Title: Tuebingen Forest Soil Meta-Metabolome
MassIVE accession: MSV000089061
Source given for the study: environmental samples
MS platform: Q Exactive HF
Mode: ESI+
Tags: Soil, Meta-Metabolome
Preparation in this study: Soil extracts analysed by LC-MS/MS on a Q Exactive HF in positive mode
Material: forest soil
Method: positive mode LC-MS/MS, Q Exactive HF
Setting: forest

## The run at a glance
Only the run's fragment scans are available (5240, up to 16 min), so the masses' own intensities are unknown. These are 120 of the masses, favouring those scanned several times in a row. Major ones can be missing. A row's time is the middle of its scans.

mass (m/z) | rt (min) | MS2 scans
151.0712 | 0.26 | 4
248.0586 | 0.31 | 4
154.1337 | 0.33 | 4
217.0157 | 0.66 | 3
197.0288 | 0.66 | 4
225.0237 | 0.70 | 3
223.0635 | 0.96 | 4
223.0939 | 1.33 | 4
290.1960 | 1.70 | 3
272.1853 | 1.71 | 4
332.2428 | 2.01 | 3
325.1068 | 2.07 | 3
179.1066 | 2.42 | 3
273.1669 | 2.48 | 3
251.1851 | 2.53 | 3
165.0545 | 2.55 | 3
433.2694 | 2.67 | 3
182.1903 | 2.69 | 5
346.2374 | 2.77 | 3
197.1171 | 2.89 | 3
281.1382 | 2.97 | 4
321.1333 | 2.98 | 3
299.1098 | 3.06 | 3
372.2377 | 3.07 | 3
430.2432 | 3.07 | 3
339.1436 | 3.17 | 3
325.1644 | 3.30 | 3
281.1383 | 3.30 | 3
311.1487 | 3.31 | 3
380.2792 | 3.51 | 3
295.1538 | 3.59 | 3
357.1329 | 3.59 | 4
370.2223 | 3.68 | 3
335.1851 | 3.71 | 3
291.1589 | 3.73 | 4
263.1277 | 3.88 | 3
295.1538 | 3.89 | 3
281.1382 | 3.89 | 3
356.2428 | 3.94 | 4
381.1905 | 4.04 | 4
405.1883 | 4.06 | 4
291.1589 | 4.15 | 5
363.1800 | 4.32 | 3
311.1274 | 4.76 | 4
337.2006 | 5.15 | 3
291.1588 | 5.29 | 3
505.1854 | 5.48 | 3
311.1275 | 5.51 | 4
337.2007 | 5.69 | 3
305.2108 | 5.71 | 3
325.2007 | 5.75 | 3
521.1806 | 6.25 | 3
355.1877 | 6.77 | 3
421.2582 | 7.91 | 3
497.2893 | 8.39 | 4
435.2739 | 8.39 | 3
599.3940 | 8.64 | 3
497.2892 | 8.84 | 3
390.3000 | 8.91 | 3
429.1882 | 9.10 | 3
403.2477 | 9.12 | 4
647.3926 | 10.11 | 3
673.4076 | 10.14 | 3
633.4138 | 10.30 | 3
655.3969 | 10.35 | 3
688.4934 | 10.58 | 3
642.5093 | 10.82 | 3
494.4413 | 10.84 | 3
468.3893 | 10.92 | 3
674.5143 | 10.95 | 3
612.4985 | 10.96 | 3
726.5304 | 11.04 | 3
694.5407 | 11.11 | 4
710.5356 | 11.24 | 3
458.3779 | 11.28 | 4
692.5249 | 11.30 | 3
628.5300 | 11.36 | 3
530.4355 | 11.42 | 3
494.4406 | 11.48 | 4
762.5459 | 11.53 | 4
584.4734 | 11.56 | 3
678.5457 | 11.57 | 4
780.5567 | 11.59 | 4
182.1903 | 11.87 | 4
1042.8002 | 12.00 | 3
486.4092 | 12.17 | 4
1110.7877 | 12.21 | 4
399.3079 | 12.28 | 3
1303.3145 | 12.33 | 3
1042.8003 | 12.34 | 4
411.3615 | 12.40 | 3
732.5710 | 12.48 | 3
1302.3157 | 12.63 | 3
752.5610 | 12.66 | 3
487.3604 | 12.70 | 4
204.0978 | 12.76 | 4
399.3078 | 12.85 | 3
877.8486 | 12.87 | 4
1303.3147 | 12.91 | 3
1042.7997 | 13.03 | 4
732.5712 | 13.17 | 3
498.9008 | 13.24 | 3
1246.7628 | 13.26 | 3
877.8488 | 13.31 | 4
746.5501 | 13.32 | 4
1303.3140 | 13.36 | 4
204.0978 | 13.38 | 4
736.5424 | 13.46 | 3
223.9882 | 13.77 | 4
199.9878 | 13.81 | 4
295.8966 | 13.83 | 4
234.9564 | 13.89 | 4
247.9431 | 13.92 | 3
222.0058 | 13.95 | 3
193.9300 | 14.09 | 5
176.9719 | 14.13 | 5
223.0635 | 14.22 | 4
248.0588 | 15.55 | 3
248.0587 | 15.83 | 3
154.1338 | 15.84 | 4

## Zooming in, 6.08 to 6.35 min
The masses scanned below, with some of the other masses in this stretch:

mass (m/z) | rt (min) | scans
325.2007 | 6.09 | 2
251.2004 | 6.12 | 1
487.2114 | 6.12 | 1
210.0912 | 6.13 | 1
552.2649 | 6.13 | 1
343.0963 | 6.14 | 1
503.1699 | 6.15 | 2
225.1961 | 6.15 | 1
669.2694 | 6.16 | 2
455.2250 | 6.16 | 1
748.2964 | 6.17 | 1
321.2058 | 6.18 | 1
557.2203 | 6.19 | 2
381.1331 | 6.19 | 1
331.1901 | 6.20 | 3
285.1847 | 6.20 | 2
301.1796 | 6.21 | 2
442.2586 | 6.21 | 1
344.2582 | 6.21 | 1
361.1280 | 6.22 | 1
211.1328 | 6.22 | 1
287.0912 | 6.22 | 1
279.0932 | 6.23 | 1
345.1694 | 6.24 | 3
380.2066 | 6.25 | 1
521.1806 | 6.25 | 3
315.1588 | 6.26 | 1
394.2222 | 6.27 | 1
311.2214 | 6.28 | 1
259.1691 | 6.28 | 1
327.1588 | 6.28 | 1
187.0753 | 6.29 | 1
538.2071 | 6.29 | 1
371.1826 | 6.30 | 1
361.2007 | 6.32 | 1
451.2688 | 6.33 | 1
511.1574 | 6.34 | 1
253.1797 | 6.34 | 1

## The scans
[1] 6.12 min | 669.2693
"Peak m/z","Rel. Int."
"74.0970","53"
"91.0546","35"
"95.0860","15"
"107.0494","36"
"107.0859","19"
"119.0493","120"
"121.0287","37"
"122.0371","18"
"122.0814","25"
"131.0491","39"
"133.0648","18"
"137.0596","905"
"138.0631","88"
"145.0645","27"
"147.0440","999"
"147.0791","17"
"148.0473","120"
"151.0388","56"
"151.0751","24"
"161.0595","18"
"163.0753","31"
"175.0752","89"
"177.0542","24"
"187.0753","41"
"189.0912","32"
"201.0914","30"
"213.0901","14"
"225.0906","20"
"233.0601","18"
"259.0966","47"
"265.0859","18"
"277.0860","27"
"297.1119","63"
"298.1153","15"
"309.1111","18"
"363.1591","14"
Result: Peaks explained: 147.0440 C9H7O2+, 137.0596 C8H9O2+. Best ion formula, uncertain: C39H41O10+. Estimated probability 0.79.

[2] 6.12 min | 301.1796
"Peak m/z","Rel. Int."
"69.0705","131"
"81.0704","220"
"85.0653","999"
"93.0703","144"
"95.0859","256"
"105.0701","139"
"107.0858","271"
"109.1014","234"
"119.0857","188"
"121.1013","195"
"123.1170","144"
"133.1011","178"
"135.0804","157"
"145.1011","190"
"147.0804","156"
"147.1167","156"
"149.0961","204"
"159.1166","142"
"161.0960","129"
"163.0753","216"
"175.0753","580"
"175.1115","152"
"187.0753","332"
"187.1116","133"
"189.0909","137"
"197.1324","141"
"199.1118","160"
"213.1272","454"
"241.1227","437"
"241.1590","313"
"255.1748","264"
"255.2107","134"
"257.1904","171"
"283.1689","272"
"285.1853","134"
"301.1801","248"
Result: The ion is C19H25O3+. Estimated probability 0.99.

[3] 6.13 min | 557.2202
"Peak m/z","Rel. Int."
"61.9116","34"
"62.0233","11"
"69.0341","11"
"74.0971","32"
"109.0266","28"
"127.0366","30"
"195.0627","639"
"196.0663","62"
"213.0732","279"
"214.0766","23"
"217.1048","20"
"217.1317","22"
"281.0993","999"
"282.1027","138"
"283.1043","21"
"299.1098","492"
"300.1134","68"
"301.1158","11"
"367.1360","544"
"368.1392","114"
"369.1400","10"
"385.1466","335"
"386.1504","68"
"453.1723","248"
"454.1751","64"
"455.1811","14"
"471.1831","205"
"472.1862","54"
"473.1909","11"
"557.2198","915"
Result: Likely CC(O)CC(=O)OC(C)CC(=O)OC(C)CC(=O)OC(C)CC(=O)OC(C)CC(=O)OC(C)CC(=O)O (C24H38O13, [M+Na]+). Estimated probability 0.79.
Possible structures for C24H38O13 [M+Na]+ (probability): CC(O)CC(=O)OC(C)CC(=O)OC(C)CC(=O)OC(C)CC(=O)OC(C)CC(=O)OC(C)CC(=O)O: 79%; something else: 21%

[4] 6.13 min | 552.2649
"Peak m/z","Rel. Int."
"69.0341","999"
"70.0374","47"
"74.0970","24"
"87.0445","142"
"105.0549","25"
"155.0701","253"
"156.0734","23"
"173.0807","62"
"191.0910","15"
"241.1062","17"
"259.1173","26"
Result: Appears at about the same time as scan 3, and together they fit one molecule, C24H38O13, as [M+Na]+ there and [M+NH4]+ here. Likely CC(O)CC(=O)OC(C)CC(=O)OC(C)CC(=O)OC(C)CC(=O)OC(C)CC(=O)OC(C)CC(=O)O (C24H38O13, [M+NH4]+). Estimated probability 0.79. Likely class: Carboxylic acids and derivatives.
Possible structures for C24H38O13 [M+NH4]+ (probability): CC(O)CC(=O)OC(C)CC(=O)OC(C)CC(=O)OC(C)CC(=O)OC(C)CC(=O)OC(C)CC(=O)O: 79%; something else: 21%

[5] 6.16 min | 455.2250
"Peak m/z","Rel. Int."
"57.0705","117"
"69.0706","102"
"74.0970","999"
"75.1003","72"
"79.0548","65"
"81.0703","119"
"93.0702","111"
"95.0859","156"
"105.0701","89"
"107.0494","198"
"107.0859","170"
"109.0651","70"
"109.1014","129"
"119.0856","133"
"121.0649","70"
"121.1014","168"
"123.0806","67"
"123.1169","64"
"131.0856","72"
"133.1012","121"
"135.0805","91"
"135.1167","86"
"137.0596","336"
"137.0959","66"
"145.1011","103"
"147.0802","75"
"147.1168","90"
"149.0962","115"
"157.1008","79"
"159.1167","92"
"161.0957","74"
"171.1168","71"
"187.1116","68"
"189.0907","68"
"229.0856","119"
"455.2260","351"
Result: Small ions: 119.0856 C9H11+, 109.1014 C8H13+, 107.0859 C8H11+, 107.0494 C7H7O+, 95.0859 C7H11+.

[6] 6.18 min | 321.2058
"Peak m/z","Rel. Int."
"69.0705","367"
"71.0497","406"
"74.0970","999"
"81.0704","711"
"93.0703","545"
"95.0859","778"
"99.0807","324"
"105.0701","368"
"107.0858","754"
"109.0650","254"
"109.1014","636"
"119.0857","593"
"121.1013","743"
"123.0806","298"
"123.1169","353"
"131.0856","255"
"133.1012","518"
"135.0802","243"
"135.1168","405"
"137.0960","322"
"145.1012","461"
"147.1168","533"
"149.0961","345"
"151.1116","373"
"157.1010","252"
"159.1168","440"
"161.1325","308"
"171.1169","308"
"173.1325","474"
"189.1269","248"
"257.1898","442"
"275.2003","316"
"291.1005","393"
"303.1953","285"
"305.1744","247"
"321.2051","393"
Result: Ion C19H29O4+, likely [M+H]+ of C19H28O4; structure open. Estimated probability 0.80.
Possible structures for C19H28O4 [M+H]+ (probability): CC1(C(=O)O)CCCC2(C)C3CCC4(O)CC3(CCC12)CC4=O: 10%; 3-HYDROXY-4-(SUCCIN-2-YL)-CARYOLANE delta-LACTONE, CC12CCC3C(CC3(C)C)C3(C1)OC(=O)CC(C(=O)O)C3CC2: 3%; CC1(C(=O)O)CCCC2(C)C3CCC4CC3(CCC12)CC(=O)O4: 3%; something else: 84%

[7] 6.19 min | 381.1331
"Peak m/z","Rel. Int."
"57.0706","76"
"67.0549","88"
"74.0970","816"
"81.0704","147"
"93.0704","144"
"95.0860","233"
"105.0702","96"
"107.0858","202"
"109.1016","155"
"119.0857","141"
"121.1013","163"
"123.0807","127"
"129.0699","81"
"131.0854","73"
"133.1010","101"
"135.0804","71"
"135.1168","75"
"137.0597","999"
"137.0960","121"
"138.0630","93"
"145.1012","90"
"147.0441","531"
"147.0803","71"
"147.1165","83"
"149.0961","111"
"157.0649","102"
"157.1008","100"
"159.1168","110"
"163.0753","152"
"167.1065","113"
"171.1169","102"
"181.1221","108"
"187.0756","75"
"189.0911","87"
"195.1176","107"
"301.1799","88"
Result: Small ions: 109.1016 C8H13+, 107.0858 C8H11+, 95.0860 C7H11+, 93.0704 C7H9+, 81.0704 C6H9+.

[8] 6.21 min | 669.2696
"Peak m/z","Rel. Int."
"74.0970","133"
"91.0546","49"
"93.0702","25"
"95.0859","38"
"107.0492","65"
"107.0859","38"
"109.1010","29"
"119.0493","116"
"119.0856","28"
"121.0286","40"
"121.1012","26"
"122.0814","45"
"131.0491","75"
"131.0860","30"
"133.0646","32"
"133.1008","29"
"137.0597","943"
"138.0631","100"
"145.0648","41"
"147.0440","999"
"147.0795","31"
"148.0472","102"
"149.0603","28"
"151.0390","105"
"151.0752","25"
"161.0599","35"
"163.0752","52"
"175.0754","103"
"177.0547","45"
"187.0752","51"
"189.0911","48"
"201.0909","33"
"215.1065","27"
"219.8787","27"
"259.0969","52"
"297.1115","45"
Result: Best ion formula, uncertain: C39H41O10+. Estimated probability 0.79.

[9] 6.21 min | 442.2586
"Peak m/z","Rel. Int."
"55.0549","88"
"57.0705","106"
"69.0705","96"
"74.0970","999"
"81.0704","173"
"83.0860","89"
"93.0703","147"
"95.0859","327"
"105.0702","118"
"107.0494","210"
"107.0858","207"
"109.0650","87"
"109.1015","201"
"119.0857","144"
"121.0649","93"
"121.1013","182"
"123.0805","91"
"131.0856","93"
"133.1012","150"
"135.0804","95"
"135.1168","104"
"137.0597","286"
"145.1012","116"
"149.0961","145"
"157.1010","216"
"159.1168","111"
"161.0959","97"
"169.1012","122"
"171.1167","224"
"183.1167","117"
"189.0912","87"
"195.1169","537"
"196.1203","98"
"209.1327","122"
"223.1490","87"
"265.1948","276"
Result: Best ion formula, uncertain: C26H36NO5+. Estimated probability 0.65.

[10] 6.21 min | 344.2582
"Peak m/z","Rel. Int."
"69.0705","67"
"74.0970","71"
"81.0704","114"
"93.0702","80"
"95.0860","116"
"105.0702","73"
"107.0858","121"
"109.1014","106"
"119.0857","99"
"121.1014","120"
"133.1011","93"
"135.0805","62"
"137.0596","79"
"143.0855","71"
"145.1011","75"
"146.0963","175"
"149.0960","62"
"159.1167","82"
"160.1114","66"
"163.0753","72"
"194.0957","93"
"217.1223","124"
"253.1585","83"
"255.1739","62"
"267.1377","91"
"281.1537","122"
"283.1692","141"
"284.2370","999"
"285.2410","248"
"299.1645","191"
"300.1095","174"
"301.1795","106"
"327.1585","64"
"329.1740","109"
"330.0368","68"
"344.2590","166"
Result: Assigned product ions: 284.2370 C20H30N+, 217.1223 C14H17O2+, 146.0963 C10H12N+. The ion is C22H34NO2+. Estimated probability 0.92.
Possible structures for C22H33NO2 [M+H]+ (probability): Veatchine, C=C1C2CCC3C(CCC4C5(C)CCCC43C3OCCN3C5)(C2)C1O: 14%; N-Methylgitingensine, CNC1CCC2(C)C(=CCC3C2CCC24C(=O)OC(C)C2CCC34)C1: 9%; CC(=O)OC1CCC2C3CCC4(C)C(C#N)CCC4C3CCC2(C)C1: 4%; something else: 73%

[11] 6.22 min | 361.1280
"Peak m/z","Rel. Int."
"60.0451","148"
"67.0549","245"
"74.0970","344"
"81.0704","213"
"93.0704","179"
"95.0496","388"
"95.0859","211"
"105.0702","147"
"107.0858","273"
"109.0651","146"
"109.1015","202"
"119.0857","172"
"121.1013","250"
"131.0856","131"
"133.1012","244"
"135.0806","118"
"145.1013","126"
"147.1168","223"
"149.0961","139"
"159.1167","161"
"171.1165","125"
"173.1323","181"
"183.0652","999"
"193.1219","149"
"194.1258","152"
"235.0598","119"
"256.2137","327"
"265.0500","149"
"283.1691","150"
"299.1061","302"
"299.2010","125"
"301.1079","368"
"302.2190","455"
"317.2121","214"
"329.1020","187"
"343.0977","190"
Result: Fragments: 301.1079 C17H17O5+, 183.0652 C9H11O4+, 95.0496 C6H7O+. Ion C19H21O7+, likely [M+H]+ of C19H20O7; structure open. Estimated probability 0.76.

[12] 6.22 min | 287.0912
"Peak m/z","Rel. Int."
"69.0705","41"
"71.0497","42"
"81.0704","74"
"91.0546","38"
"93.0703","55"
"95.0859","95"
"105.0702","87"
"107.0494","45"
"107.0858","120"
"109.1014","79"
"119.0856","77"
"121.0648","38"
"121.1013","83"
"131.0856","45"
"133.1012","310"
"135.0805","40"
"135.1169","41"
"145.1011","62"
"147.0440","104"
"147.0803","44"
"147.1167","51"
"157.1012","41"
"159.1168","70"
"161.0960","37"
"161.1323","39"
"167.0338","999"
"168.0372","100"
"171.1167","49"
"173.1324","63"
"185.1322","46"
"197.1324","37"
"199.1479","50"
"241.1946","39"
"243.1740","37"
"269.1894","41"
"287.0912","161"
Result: Likely Sakuranetin, COc1cc(O)c2c(c1)OC(c1ccc(O)cc1)CC2=O or a close isomer (C16H14O5, [M+H]+). Estimated probability 0.80.
Possible structures for C16H14O5 [M+H]+ (probability): Sakuranetin, COc1cc(O)c2c(c1)OC(c1ccc(O)cc1)CC2=O: 16%; COc1cc(O)cc2c1C(=O)CC(c1ccc(O)cc1)O2: 8%; Helichrysetin, COc1cc(O)cc(O)c1C(=O)C=Cc1ccc(O)cc1: 8%; Poriol, Cc1c(O)cc2c(c1O)C(=O)CC(c1ccc(O)cc1)O2: 4%; something else: 64%

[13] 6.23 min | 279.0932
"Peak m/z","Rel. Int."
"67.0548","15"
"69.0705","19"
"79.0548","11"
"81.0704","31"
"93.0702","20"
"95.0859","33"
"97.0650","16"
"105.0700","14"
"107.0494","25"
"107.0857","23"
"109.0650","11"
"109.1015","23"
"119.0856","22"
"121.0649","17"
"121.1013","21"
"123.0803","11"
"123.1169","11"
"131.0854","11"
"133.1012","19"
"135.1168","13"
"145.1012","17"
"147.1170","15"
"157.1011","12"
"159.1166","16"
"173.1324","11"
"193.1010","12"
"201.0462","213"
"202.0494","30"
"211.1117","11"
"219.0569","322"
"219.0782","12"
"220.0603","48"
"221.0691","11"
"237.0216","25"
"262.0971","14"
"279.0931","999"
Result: Best ion formula, uncertain: C18H16OP+.

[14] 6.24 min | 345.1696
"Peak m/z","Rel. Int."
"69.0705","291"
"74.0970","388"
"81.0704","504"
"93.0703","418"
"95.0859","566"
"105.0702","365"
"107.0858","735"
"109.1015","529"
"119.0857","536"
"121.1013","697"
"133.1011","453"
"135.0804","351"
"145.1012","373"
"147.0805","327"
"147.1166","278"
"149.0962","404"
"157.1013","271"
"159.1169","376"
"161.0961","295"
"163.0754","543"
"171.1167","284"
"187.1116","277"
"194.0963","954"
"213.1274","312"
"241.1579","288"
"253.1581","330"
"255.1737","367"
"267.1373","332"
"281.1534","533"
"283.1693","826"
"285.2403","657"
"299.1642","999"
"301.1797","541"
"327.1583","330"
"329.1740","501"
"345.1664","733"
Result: Precursor loses CO2 to 301.1797, CH2O2 to 299.1642, CH2O2 + H2O to 281.1534, C5H8O4 to 213.1274. Small ions: 119.0857 C9H11+, 109.1015 C8H13+, 107.0858 C8H11+, 95.0859 C7H11+, 81.0704 C6H9+.

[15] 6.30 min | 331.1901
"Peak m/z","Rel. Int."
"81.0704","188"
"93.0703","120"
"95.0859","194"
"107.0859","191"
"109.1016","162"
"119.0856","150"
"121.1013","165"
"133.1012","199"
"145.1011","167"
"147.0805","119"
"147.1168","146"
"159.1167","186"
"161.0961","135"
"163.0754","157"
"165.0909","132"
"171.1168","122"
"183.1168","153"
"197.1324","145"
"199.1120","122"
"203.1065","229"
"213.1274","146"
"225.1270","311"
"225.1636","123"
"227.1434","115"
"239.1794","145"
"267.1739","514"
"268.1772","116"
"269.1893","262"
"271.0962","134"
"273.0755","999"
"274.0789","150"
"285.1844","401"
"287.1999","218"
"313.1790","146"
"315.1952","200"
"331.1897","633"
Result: Ion C20H27O4+, likely [M+H]+ of C20H26O4; structure open. Estimated probability 0.85.
Possible structures for C20H26O4 [M+H]+ (probability): 15-Hydroxy-7-oxodehydroabietic acid, CC(C)(O)c1ccc2c(c1)C(=O)CC1C(C)(C(=O)O)CCCC21C: 9%; CC(C)C1=CC2=C(C(=O)C1=O)C1(C(=O)O)CCCC(C)(C)C1CC2: 3%; CC(C)C1=CC(=O)C2=C(CCC3C(C)(C(=O)O)CCCC23C)C1=O: 3%; something else: 85%

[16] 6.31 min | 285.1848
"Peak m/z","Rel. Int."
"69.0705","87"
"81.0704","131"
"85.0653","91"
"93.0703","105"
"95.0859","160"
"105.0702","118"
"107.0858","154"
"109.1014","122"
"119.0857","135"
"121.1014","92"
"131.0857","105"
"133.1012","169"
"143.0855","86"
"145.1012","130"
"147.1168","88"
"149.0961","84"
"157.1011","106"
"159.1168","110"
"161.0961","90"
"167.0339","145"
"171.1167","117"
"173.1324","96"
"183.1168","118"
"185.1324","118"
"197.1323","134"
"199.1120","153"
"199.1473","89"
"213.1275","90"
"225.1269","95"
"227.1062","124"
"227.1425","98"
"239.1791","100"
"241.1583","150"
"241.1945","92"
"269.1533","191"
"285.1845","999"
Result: Assigned product ions: 269.1533 C18H21O2+, 95.0859 C7H11+. The ion is C19H25O2+. Estimated probability 1.00.

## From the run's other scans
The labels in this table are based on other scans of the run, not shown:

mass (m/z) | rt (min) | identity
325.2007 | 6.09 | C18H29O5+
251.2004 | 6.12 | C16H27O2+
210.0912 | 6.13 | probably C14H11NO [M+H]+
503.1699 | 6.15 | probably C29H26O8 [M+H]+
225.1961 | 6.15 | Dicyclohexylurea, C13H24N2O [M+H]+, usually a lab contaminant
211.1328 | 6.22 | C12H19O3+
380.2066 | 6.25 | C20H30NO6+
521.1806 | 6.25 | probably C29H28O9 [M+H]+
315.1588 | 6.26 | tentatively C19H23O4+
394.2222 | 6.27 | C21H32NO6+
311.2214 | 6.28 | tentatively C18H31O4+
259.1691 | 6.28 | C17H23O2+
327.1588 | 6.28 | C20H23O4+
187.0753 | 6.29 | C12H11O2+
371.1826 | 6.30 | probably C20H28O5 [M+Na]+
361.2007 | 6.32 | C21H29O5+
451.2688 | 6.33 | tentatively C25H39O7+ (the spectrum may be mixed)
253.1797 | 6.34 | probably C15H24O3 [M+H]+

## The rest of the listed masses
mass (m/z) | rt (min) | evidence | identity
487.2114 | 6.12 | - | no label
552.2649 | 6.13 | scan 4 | likely CC(O)CC(=O)OC(C)CC(=O)OC(C)CC(=O)OC(C)CC(=O)OC(C)CC(=O)OC(C)CC(=O)O, C24H38O13 [M+NH4]+, usually a lab contaminant
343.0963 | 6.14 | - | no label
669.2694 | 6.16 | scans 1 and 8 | tentatively C39H41O10+
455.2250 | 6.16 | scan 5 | no label
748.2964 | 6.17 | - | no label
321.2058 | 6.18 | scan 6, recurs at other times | probably C19H28O4 [M+H]+ (perhaps background, or a peak's tail)
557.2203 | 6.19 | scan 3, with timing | probably [M+Na]+ of the molecule that gives 552.2649 (C24H38O13), usually a lab contaminant
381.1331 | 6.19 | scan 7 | no label
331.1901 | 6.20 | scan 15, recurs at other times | probably C20H26O4 [M+H]+ (perhaps background, or a peak's tail)
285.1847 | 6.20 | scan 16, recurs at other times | C19H25O2+ (perhaps background, or a peak's tail)
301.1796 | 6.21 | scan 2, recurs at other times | C19H25O3+ (perhaps background, or a peak's tail)
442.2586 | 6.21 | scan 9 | tentatively C26H36NO5+
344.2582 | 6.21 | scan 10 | C22H34NO2+
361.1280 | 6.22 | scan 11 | probably C19H20O7 [M+H]+
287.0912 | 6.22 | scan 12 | likely Sakuranetin or an isomer, C16H14O5 [M+H]+
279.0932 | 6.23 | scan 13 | tentatively C18H16OP+
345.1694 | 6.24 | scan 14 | no label
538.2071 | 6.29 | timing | probably [M+NH4]+ of the molecule that gives 521.1806 (C29H28O9)
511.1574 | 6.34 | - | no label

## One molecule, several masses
- At 6.13 min, 2 masses probably come from one molecule, likely CC(O)CC(=O)OC(C)CC(=O)OC(C)CC(=O)OC(C)CC(=O)OC(C)CC(=O)OC(C)CC(=O)O (C24H38O13), usually a lab contaminant: 552.2649 [M+NH4]+ and 557.2203 [M+Na]+.
- At 6.25 min, 2 masses probably come from one molecule, C29H28O9: 521.1806 [M+H]+ and 538.2071 [M+NH4]+.